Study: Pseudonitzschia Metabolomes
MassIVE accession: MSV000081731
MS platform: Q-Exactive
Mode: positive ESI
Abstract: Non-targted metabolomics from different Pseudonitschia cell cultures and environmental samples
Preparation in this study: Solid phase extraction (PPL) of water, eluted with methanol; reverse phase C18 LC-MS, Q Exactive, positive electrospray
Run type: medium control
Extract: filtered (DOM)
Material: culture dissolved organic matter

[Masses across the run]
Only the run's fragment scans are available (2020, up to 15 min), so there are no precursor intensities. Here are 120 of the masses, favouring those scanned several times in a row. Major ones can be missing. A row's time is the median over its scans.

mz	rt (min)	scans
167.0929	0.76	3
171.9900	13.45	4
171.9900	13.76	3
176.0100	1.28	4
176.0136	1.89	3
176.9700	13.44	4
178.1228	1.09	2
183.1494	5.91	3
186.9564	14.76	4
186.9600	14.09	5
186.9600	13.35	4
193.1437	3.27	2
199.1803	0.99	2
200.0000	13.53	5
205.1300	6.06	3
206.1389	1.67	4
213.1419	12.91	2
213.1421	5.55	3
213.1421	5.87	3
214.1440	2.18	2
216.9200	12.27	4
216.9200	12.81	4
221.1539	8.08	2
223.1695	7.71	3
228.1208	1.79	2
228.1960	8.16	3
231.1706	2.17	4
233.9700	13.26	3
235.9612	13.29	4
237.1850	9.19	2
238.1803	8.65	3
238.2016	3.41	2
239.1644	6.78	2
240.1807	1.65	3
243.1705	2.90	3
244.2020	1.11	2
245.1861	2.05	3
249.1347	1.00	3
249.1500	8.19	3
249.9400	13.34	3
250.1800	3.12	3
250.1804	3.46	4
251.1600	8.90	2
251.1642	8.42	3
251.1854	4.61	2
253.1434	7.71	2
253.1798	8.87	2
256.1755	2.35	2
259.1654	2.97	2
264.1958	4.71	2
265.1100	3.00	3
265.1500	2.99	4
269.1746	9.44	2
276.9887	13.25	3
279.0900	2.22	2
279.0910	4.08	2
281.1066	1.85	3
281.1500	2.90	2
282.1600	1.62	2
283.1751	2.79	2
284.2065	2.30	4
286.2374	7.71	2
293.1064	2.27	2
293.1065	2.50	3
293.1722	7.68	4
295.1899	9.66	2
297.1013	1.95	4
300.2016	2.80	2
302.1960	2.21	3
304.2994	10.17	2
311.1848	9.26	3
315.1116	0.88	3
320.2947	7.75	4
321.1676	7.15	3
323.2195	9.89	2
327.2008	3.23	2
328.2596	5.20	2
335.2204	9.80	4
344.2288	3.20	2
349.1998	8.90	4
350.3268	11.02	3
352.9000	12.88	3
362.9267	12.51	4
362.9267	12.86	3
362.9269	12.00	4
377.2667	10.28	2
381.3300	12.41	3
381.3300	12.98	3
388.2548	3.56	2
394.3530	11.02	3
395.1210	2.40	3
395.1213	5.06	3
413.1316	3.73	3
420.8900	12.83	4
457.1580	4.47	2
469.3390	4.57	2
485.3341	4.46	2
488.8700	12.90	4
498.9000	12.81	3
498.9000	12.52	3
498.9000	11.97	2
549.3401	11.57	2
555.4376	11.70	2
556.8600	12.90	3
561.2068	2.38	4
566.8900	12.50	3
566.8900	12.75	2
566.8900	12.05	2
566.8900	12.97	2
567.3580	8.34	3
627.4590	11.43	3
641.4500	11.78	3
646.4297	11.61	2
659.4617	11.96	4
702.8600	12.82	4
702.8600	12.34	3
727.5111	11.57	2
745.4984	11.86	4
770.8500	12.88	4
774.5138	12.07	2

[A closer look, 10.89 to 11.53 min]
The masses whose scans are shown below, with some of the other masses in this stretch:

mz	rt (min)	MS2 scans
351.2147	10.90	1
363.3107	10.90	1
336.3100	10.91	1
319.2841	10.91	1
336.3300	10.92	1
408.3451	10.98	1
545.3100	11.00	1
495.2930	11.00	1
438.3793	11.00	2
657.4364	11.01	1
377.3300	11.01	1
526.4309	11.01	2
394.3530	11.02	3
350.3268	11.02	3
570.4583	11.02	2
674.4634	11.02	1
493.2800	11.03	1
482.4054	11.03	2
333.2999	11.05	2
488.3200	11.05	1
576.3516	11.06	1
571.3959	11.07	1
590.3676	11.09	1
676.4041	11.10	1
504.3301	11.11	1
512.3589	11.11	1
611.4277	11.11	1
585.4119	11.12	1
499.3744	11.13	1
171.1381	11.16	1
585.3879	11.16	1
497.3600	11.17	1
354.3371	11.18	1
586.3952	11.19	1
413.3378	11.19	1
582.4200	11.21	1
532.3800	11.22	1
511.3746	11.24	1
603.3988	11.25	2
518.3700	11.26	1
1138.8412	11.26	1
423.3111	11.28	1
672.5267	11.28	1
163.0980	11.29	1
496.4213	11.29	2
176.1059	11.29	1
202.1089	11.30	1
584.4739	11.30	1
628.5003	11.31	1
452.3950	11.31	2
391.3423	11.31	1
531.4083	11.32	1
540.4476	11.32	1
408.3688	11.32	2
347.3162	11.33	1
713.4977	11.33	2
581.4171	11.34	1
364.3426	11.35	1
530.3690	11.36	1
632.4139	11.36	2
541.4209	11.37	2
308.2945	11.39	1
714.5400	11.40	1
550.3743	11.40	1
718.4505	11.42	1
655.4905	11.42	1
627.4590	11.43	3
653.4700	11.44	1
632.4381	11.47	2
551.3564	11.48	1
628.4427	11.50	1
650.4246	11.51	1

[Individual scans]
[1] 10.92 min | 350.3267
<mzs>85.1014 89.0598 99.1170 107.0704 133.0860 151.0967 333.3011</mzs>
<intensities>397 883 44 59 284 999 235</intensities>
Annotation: Tentatively 2-[2-(2-tridecoxyethoxy)ethoxy]ethanol, CCCCCCCCCCCCCOCCOCCOCCO or a related isomer (C19H40O4, [M+NH4]+). Estimated probability 0.57. Likely class: Organooxygen compounds.
Fragment ions: 333.3011 = C19H41O4+ (loss of NH3) | 151.0967 = C6H15O4+ | 107.0704 = C4H11O3+ | 99.1170 = C7H15+ | 85.1014 = C6H13+

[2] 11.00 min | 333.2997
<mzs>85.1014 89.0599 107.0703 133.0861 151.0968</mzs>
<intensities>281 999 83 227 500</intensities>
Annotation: Elutes with scan 1, and the two masses fit one molecule, C19H40O4, as [M+NH4]+ there and [M+H]+ here. Tentatively 2-[2-(2-tridecoxyethoxy)ethoxy]ethanol, CCCCCCCCCCCCCOCCOCCOCCO or a related isomer (C19H40O4, [M+H]+). Estimated probability 0.62. Likely class: Organooxygen compounds.
Fragment ions: 151.0968 = C6H15O4+ | 107.0703 = C4H11O3+ | 85.1014 = C6H13+

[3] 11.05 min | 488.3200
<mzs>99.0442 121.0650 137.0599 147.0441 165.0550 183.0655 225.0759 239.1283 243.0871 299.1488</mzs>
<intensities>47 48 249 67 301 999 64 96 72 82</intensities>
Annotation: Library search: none. Ranked ion formulas (unconfirmed): C23H47NNaO8+, score 0.44.

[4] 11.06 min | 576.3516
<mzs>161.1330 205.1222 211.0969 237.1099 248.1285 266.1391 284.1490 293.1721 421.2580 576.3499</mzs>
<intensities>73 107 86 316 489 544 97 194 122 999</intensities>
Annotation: Tentative composition C30H51NNaO8+. This ion alone may not settle the call. Estimated probability 0.77.
Fragment ions: 576.3499 = C30H51NNaO8+ precursor | 293.1721 = C15H26NaO4+ | 284.1490 = C14H22NO5+ | 266.1391 = C14H20NO4+ | 248.1285 = C14H18NO3+ | 237.1099 = C11H18NaO4+ | 211.0969 = C11H15O4+ | 205.1222 = C13H17O2+ | 161.1330 = C12H17+

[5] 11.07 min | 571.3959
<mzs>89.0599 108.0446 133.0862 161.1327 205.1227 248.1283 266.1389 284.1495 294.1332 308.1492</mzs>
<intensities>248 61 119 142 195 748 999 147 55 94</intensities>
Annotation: Tentative composition C30H55N2O8+. Estimated probability 0.79.
Fragment ions: 308.1492 = C16H22NO5+ | 294.1332 = C15H20NO5+ | 284.1495 = C14H22NO5+ | 266.1389 = C14H20NO4+ | 248.1283 = C14H18NO3+ | 205.1227 = C13H17O2+ | 161.1327 = C12H17+ | 108.0446 = C6H6NO+

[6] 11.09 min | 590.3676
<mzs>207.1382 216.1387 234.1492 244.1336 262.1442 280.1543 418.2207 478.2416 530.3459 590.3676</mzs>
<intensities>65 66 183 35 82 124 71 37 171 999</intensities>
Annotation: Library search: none. Ranked ion formulas (unconfirmed): C26H57NO11P+, score 0.67; C31H53NNaO8+, score 0.16. The first would be C26H56NO11P as [M+H]+. Assuming C26H57NO11P+: peaks explained: 530.3459 C24H53NO9P+, 478.2416 C18H41NO11P+, 418.2207 C16H37NO9P+, 280.1543 C15H22NO4+, 262.1442 C15H20NO3+, 244.1336 C15H18NO2+, 234.1492 C14H20NO2+, 216.1387 C14H18NO+, 207.1382 C13H19O2+. Losses from the precursor: C2H4O2 to 530.3459.

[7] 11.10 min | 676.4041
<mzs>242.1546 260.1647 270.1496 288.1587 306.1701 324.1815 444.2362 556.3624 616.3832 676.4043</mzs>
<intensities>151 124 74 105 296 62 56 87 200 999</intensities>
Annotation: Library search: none. No confident formula. Losses from the precursor: C2H4O2 to 616.3832.

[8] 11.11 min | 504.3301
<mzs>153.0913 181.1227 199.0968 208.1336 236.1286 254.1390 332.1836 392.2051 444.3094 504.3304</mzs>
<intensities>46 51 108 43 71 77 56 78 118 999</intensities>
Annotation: Tentative composition C27H47NNaO6+. Estimated probability 0.61.
Fragment ions: 504.3304 = C27H47NNaO6+ precursor | 444.3094 = C25H43NNaO4+ (loss of C2H4O2) | 392.2051 = C19H31NNaO6+ | 332.1836 = C17H27NNaO4+ | 254.1390 = C13H20NO4+ | 236.1286 = C13H18NO3+ | 208.1336 = C12H18NO2+ | 199.0968 = C10H15O4+ | 181.1227 = C11H17O2+ | 153.0913 = C9H13O2+

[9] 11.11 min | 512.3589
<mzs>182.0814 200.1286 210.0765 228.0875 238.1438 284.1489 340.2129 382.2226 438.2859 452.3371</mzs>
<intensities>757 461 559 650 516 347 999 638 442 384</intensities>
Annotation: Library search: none. No confident formula. Losses from the precursor: C2H4O2 to 452.3371.

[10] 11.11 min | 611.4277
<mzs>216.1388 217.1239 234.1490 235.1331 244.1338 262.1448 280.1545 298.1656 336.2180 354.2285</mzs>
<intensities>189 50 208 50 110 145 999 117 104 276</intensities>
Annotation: Tentative composition C33H59N2O8+. Estimated probability 0.53.
Fragment ions: 354.2285 = C19H32NO5+ | 336.2180 = C19H30NO4+ | 298.1656 = C15H24NO5+ | 280.1545 = C15H22NO4+ | 262.1448 = C15H20NO3+ | 244.1338 = C15H18NO2+ | 235.1331 = C14H19O3+ | 234.1490 = C14H20NO2+ | 216.1388 = C14H18NO+

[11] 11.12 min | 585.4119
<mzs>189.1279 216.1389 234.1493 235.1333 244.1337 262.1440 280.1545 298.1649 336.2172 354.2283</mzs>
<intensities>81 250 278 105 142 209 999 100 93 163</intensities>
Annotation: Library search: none. Ranked ion formulas (unconfirmed): C31H57N2O8+, score 0.50. Assuming C31H57N2O8+: fragment formulas: 354.2283 C19H32NO5+, 336.2172 C19H30NO4+, 298.1649 C15H24NO5+, 280.1545 C15H22NO4+, 262.1440 C15H20NO3+, 244.1337 C15H18NO2+, 235.1333 C14H19O3+, 234.1493 C14H20NO2+, 216.1389 C14H18NO+, 189.1279 C13H17O+.

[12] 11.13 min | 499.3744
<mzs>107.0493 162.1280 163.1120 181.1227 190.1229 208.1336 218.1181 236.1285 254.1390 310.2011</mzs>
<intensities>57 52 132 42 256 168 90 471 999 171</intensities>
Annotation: Tentative composition C27H51N2O6+. Estimated probability 0.61.
Fragment ions: 310.2011 = C17H28NO4+ | 254.1390 = C13H20NO4+ | 236.1285 = C13H18NO3+ | 218.1181 = C13H16NO2+ | 208.1336 = C12H18NO2+ | 190.1229 = C12H16NO+ | 181.1227 = C11H17O2+ | 163.1120 = C11H15O+ | 162.1280 = C11H16N+ | 107.0493 = C7H7O+

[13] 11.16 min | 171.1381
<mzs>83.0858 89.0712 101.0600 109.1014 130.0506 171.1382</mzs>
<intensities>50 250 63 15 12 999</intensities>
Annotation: C10H19O2+; most likely C10H18O2 as [M+H]+. No structure assigned.

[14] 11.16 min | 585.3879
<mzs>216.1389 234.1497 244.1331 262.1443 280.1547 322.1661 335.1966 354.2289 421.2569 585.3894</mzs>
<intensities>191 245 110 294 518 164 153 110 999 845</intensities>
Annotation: Tentative composition C32H54N2NaO6+. This ion alone may not settle the call. Estimated probability 0.80.
Fragment ions: 585.3894 = C32H54N2NaO6+ precursor | 421.2569 = C22H38NaO6+ | 354.2289 = C19H32NO5+ | 335.1966 = C18H27N2O4+ | 322.1661 = C17H24NO5+ | 280.1547 = C15H22NO4+ | 262.1443 = C15H20NO3+ | 244.1331 = C15H18NO2+ | 234.1497 = C14H20NO2+ | 216.1389 = C14H18NO+

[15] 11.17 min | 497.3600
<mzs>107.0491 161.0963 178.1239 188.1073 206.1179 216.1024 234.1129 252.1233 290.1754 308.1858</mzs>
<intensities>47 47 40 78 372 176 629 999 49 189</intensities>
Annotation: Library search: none. Ranked ion formulas (unconfirmed): C27H49N2O6+, score 0.25.

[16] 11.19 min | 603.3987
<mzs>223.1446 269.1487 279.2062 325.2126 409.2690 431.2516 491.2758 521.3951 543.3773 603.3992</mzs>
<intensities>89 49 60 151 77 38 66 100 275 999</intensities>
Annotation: Tentative composition C32H56N2NaO7+. Estimated probability 0.66.
Fragment ions: 603.3992 = C32H56N2NaO7+ precursor | 543.3773 = C30H52N2NaO5+ (loss of C2H4O2) | 521.3951 = C30H53N2O5+ (loss of C2H3NaO2) | 431.2516 = C22H36N2NaO5+ | 325.2126 = C17H29N2O4+ | 279.2062 = C16H27N2O2+ | 223.1446 = C12H19N2O2+

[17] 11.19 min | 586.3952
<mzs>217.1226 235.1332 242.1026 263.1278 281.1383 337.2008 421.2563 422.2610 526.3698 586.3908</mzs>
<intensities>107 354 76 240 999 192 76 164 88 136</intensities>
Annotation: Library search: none. Ranked ion formulas (unconfirmed): C31H56NO9+, score 0.60. Assuming C31H56NO9+: assigned ions: 337.2008 C19H29O5+, 281.1383 C15H21O5+, 263.1278 C15H19O4+, 242.1026 C11H16NO5+, 235.1332 C14H19O3+, 217.1226 C14H17O2+.

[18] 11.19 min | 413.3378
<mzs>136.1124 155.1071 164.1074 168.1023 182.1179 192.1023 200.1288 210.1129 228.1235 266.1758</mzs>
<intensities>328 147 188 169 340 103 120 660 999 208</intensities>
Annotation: Tentative composition C23H45N2O4+. Estimated probability 0.78.
Fragment ions: 228.1235 = C11H18NO4+ | 210.1129 = C11H16NO3+ | 200.1288 = C10H18NO3+ | 192.1023 = C11H14NO2+ | 182.1179 = C10H16NO2+ | 168.1023 = C9H14NO2+ | 164.1074 = C10H14NO+ | 155.1071 = C9H15O2+ | 136.1124 = C9H14N+

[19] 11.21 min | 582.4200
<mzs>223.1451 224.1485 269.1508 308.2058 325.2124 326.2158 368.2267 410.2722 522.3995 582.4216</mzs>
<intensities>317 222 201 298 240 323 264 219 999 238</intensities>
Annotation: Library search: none. No confident formula. Losses from the precursor: C2H4O2 to 522.3995.

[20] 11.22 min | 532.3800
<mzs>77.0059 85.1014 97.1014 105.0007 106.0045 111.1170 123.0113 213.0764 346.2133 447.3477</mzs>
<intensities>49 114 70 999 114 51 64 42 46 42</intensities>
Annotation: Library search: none. No confident formula. Small ions: 111.1170 C8H15+, 97.1014 C7H13+, 85.1014 C6H13+.

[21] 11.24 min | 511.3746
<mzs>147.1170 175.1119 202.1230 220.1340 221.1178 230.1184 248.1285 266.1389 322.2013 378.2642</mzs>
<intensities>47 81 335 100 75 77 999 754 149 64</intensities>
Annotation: Tentative composition C28H51N2O6+. This ion alone may not settle the call. Estimated probability 0.62.
Fragment ions: 378.2642 = C22H36NO4+ | 322.2013 = C18H28NO4+ | 266.1389 = C14H20NO4+ | 248.1285 = C14H18NO3+ | 230.1184 = C14H16NO2+ | 221.1178 = C13H17O3+ | 220.1340 = C13H18NO2+ | 202.1230 = C13H16NO+ | 175.1119 = C12H15O+ | 147.1170 = C11H15+

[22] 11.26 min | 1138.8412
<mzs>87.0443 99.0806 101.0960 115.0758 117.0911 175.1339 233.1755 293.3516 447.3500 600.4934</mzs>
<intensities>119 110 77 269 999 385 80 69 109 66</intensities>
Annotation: Tentatively CC(O)COC(C)COC(C)COC(C)COC(C)COC(C)COC(C)COC(C)COC(C)COC(C)COC(C)COC(C)COC(C)COC(C)COC(C)COC(C)COC(C)COC(C)COC(C)CO (C57H116O20, [M+NH4]+). Estimated probability 0.60.
Structure candidates for C57H116O20 [M+NH4]+, most likely first: CC(O)COC(C)COC(C)COC(C)COC(C)COC(C)COC(C)COC(C)COC(C)COC(C)COC(C)COC(C)COC(C)COC(C)COC(C)COC(C)COC(C)COC(C)COC(C)CO 0.60 | other 0.40
Fragment ions: 447.3500 = C31H45NO+• | 233.1755 = C12H25O4+ | 175.1339 = C9H19O3+ | 117.0911 = C6H13O2+ | 115.0758 = C6H11O2+ | 101.0960 = C6H13O+ | 99.0806 = C6H11O+ | 87.0443 = C4H7O2+

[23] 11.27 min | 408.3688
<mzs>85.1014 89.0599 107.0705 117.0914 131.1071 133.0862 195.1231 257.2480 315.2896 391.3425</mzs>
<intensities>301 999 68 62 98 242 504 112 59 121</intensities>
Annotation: Tentatively 2-[2-[2-(2-tetradecoxyethoxy)ethoxy]ethoxy]ethanol, CCCCCCCCCCCCCCOCCOCCOCCOCCO or a related isomer (C22H46O5, [M+NH4]+). Estimated probability 0.67. Likely class: Organooxygen compounds.
Fragment ions: 391.3425 = C22H47O5+ (loss of NH3) | 315.2896 = C19H39O3+ | 195.1231 = C8H19O5+ | 131.1071 = C7H15O2+ | 117.0914 = C6H13O2+ | 107.0705 = C4H11O3+ | 85.1014 = C6H13+

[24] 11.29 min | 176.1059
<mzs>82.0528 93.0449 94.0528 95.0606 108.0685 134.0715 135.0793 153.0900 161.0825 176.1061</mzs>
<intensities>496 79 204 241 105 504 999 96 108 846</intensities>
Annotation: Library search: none. No confident formula. Small ions: 161.0825 C8H9N4+, 134.0715 C7H8N3+.

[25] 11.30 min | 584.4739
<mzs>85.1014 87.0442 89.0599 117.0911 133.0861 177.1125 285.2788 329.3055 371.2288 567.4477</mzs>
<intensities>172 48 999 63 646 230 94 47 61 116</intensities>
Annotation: Tentatively CCCCCCCCCCCCCCOCCOCCOCCOCCOCCOCCOCCOCCO or a related isomer (C30H62O9, [M+NH4]+). Estimated probability 0.65. Likely class: Organooxygen compounds.
Fragment ions: 567.4477 = C30H63O9+ (loss of NH3) | 371.2288 = C16H35O9+ | 285.2788 = C18H37O2+ | 177.1125 = C8H17O4+ | 133.0861 = C6H13O3+ | 117.0911 = C6H13O2+ | 89.0599 = C4H9O2+ | 87.0442 = C4H7O2+ | 85.1014 = C6H13+

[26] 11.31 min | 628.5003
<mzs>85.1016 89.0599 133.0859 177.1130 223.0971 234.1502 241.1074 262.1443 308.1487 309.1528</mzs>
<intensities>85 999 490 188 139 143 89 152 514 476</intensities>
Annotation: Tentative composition C32H70NO10+. Estimated probability 0.71.
Structure candidates for C32H66O10 [M+NH4]+, most likely first: CCCCCCCCCCCCCCOCCOCCOCCOCCOCCOCCOCCOCCOCCO 0.29 | other 0.71
Fragment ions: 262.1443 = C15H20NO3+ | 241.1074 = C12H17O5+ | 234.1502 = C14H20NO2+ | 223.0971 = C12H15O4+ | 177.1130 = C8H17O4+ | 133.0859 = C6H13O3+ | 89.0599 = C4H9O2+ | 85.1016 = C6H13+

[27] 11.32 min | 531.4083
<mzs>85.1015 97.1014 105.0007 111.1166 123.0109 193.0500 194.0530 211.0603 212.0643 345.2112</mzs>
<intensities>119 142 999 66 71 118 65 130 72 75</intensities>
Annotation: C30H59O5S+; most likely C30H58O5S as [M+H]+. No structure assigned. Estimated probability 0.95. Likely class: Carboxylic acids and derivatives.
Structure candidates for C30H58O5S [M+H]+, most likely first: Didodecyl 3,3'-sulphinylbispropionate, CCCCCCCCCCCCOC(=O)CC[S+]([O-])CCC(=O)OCCCCCCCCCCCC 0.24 | CCCCCCCCCCCCOC(=O)CCSCCC(=O)OCCCCCCCCCCCCO (in silico) 0.09 | CCCCCCCCCCCCOC(=O)CCSCCC(=O)OCCCCCCC(O)CCCCC 0.06 | CCCCCCCCCCCCOC(=O)CCSCC(O)C(=O)OCCCCCCCCCCCC 0.05 | CCCCCCCCCCCCOC(=O)CCSCCC(OCCCCCCCCCCCC)=[O+][O-] 0.04 | other 0.52
Fragment ions: 123.0109 = C3H7O3S+ | 111.1166 = C8H15+ | 105.0007 = C3H5O2S+ | 97.1014 = C7H13+ | 85.1015 = C6H13+

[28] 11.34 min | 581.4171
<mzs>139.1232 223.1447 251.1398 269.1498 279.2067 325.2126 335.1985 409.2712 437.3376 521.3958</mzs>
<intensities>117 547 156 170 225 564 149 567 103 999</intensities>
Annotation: C32H57N2O7+; most likely C32H56N2O7 as [M+H]+. No structure assigned. This ion alone may not settle the call. Estimated probability 0.72.
Fragment ions: 521.3958 = C30H53N2O5+ (loss of C2H4O2) | 437.3376 = C25H45N2O4+ | 409.2712 = C22H37N2O5+ | 325.2126 = C17H29N2O4+ | 279.2067 = C16H27N2O2+ | 269.1498 = C13H21N2O4+ | 251.1398 = C13H19N2O3+ | 223.1447 = C12H19N2O2+ | 139.1232 = C8H15N2+

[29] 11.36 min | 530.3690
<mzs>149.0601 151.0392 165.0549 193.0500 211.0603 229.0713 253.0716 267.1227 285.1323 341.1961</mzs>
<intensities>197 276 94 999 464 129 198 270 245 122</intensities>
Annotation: Tentative composition C28H52NO8+. Estimated probability 0.68.
Fragment ions: 341.1961 = C18H29O6+ | 267.1227 = C14H19O5+ | 253.0716 = C12H13O6+ | 229.0713 = C10H13O6+ | 211.0603 = C10H11O5+ | 193.0500 = C10H9O4+ | 165.0549 = C9H9O3+ | 151.0392 = C8H7O3+ | 149.0601 = C9H9O2+

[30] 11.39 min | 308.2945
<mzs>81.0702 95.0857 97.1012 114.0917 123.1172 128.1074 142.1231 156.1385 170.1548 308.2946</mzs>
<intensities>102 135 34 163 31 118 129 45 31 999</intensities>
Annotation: C20H38NO+; most likely C20H37NO as [M+H]+. No structure assigned. Estimated probability 0.85.
Fragment ions: 308.2946 = C20H38NO+ precursor | 170.1548 = C10H20NO+ | 156.1385 = C9H18NO+ | 142.1231 = C8H16NO+ | 128.1074 = C7H14NO+ | 123.1172 = C9H15+ | 114.0917 = C6H12NO+ | 97.1012 = C7H13+ | 95.0857 = C7H11+ | 81.0702 = C6H9+

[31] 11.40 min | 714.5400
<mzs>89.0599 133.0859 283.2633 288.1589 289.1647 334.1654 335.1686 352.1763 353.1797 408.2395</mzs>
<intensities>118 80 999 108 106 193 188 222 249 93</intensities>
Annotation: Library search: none. No confident formula. Small ions: 133.0859 C6H13O3+, 89.0599 C4H9O2+.

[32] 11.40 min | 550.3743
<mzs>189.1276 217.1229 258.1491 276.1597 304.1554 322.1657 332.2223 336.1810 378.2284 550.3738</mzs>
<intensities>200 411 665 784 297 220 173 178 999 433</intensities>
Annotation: Tentative composition C31H52NO7+. A better scan would help confirm this. Estimated probability 0.80.
Fragment ions: 550.3738 = C31H52NO7+ precursor | 378.2284 = C21H32NO5+ | 336.1810 = C18H26NO5+ | 332.2223 = C20H30NO3+ | 322.1657 = C17H24NO5+ | 304.1554 = C17H22NO4+ | 276.1597 = C16H22NO3+ | 258.1491 = C16H20NO2+ | 217.1229 = C14H17O2+ | 189.1276 = C13H17O+

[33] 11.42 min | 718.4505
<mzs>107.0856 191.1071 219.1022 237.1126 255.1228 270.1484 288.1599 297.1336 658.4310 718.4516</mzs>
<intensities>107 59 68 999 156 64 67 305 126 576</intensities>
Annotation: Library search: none. No confident formula. Losses from the precursor: C2H4O2 to 658.4310. Small ions: 107.0856 C8H11+.

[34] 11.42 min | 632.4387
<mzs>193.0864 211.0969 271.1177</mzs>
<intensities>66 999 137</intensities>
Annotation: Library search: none. Ranked ion formulas (unconfirmed): C33H62NO10+, score 0.24.

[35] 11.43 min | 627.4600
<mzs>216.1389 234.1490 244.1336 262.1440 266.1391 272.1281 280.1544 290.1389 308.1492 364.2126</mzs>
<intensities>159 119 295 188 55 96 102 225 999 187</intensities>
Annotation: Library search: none. Ranked ion formulas (unconfirmed): C34H63N2O8+, score 0.14.

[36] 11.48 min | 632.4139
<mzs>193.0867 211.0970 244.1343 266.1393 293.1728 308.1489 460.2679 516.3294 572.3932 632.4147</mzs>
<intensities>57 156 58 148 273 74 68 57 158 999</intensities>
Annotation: Tentative composition C34H59NNaO8+. This ion alone may not settle the call. Estimated probability 0.82.
Fragment ions: 632.4147 = C34H59NNaO8+ precursor | 572.3932 = C32H55NNaO6+ (loss of C2H4O2) | 516.3294 = C28H47NNaO6+ | 460.2679 = C24H39NNaO6+ | 308.1489 = C16H22NO5+ | 293.1728 = C15H26NaO4+ | 266.1393 = C14H20NO4+ | 244.1343 = C15H18NO2+ | 211.0970 = C11H15O4+ | 193.0867 = C11H13O3+

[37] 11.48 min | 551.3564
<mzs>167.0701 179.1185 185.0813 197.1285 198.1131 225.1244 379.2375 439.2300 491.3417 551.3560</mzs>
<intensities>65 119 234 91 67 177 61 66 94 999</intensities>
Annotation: Ion formula C29H52NaO8+; adduct and structure open. A better scan would help confirm this.

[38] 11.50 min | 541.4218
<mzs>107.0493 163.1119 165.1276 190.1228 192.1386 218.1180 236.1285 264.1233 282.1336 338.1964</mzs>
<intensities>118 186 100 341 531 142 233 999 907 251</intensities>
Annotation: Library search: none. Ranked ion formulas (unconfirmed): C30H57N2O6+, score 0.77. The first would be C30H53NO6 as [M+NH4]+. Assuming C30H57N2O6+: peaks explained: 282.1336 C14H20NO5+, 264.1233 C14H18NO4+, 236.1285 C13H18NO3+, 218.1180 C13H16NO2+, 192.1386 C12H18NO+, 190.1228 C12H16NO+, 165.1276 C11H17O+, 163.1119 C11H15O+, 107.0493 C7H7O+.

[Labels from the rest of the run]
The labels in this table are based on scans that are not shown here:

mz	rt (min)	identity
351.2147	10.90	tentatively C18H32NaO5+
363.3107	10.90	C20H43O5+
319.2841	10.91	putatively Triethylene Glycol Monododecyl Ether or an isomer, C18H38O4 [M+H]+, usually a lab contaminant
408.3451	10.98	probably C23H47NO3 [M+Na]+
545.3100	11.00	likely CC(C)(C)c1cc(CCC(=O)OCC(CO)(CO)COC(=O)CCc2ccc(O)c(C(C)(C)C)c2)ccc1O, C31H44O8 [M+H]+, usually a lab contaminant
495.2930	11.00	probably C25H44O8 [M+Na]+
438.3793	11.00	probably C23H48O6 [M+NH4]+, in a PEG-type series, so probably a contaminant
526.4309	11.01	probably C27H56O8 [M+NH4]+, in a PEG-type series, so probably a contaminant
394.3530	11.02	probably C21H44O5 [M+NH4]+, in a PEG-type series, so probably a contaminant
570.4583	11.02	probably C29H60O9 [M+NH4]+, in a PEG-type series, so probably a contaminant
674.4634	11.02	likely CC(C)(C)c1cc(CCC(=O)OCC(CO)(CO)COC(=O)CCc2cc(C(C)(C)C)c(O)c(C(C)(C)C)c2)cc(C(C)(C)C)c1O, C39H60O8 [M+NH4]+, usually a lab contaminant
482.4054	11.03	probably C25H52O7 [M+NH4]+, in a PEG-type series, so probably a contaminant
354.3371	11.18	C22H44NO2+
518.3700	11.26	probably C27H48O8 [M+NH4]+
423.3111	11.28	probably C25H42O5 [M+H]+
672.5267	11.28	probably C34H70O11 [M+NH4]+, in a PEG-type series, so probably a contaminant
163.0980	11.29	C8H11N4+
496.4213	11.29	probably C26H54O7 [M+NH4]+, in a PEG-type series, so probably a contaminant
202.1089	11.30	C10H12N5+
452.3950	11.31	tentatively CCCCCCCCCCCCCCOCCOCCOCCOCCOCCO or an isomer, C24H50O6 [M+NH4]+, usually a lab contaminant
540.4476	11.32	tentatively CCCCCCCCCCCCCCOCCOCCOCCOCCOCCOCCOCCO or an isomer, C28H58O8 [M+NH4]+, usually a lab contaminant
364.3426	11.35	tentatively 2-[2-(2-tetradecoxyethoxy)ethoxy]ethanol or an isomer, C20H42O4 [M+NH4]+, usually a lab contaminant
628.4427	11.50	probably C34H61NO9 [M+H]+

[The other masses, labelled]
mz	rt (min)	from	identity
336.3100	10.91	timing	probably [M+NH4]+ of the molecule that gives 319.2841 (putatively Triethylene Glycol Monododecyl Ether or an isomer), usually a lab contaminant
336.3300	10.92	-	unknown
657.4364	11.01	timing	probably [M+H]+ of the molecule that gives 674.4634 (C39H60O8), usually a lab contaminant
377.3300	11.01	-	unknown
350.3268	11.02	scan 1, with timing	probably [M+NH4]+ of the molecule that gives 333.2999 (tentatively 2-[2-(2-tridecoxyethoxy)ethoxy]ethanol or an isomer), usually a lab contaminant
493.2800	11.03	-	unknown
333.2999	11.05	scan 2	tentatively 2-[2-(2-tridecoxyethoxy)ethoxy]ethanol or an isomer, C19H40O4 [M+H]+, usually a lab contaminant
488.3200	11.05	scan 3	unknown
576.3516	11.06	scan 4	tentatively C30H51NNaO8+
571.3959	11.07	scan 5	tentatively C30H55N2O8+
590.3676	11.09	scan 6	unknown
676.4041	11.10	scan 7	unknown
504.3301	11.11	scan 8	tentatively C27H47NNaO6+
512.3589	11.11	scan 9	unknown
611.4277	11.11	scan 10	tentatively C33H59N2O8+
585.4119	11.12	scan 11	unknown
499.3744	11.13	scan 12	tentatively C27H51N2O6+
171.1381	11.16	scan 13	probably C10H18O2 [M+H]+
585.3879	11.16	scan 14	tentatively C32H54N2NaO6+
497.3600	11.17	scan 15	unknown
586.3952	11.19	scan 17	unknown
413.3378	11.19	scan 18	tentatively C23H45N2O4+
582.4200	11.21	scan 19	unknown
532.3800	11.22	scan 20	unknown
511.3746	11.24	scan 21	tentatively C28H51N2O6+
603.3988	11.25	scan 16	tentatively C32H56N2NaO7+
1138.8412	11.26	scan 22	tentatively CC(O)COC(C)COC(C)COC(C)COC(C)COC(C)COC(C)COC(C)COC(C)COC(C)COC(C)COC(C)COC(C)COC(C)COC(C)COC(C)COC(C)COC(C)COC(C)CO, C57H116O20 [M+NH4]+, usually a lab contaminant
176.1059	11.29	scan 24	unknown
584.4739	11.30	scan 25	tentatively CCCCCCCCCCCCCCOCCOCCOCCOCCOCCOCCOCCOCCO or an isomer, C30H62O9 [M+NH4]+, usually a lab contaminant
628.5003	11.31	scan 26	tentatively C32H70NO10+, in a PEG-type series, so probably a contaminant
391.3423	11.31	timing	probably [M+H]+ of the molecule that gives 408.3688 (C22H46O5), usually a lab contaminant
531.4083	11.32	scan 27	probably C30H58O5S [M+H]+
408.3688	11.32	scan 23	tentatively 2-[2-[2-(2-tetradecoxyethoxy)ethoxy]ethoxy]ethanol or an isomer, C22H46O5 [M+NH4]+, usually a lab contaminant
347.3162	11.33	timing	probably [M+H]+ of the molecule that gives 364.3426 (tentatively 2-[2-(2-tetradecoxyethoxy)ethoxy]ethanol or an isomer), usually a lab contaminant
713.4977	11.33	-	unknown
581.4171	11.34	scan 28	probably C32H56N2O7 [M+H]+
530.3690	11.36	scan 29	tentatively C28H52NO8+
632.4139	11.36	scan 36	tentatively C34H59NNaO8+
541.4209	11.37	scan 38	unknown
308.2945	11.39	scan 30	probably C20H37NO [M+H]+
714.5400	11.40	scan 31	unknown
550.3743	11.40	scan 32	tentatively C31H52NO7+
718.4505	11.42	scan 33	unknown
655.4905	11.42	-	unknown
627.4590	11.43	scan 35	unknown
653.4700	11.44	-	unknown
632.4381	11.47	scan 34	unknown
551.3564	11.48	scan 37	probably C29H52NaO8+
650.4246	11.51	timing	probably [M+Na]+ of the molecule that gives 628.4427 (C34H61NO9)

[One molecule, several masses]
- At 10.91 min, 2 masses probably come from one molecule, putatively Triethylene Glycol Monododecyl Ether or an isomer (C18H38O4), usually a lab contaminant: 319.2841 [M+H]+ and 336.3100 [M+NH4]+.
- At 11.02 min, 2 masses probably come from one molecule, likely CC(C)(C)c1cc(CCC(=O)OCC(CO)(CO)COC(=O)CCc2cc(C(C)(C)C)c(O)c(C(C)(C)C)c2)cc(C(C)(C)C)c1O (C39H60O8), usually a lab contaminant: 674.4634 [M+NH4]+ and 657.4364 [M+H]+.
- At 11.05 min, 2 masses probably come from one molecule, tentatively 2-[2-(2-tridecoxyethoxy)ethoxy]ethanol or an isomer (C19H40O4), usually a lab contaminant: 333.2999 [M+H]+ and 350.3268 [M+NH4]+.
- At 11.32 min, 2 masses probably come from one molecule, tentatively 2-[2-[2-(2-tetradecoxyethoxy)ethoxy]ethoxy]ethanol or an isomer (C22H46O5), usually a lab contaminant: 408.3688 [M+NH4]+ and 391.3423 [M+H]+.
- At 11.35 min, 2 masses probably come from one molecule, tentatively 2-[2-(2-tetradecoxyethoxy)ethoxy]ethanol or an isomer (C20H42O4), usually a lab contaminant: 364.3426 [M+NH4]+ and 347.3162 [M+H]+.
- At 11.50 min, 2 masses probably come from one molecule, C34H61NO9: 628.4427 [M+H]+ and 650.4246 [M+Na]+.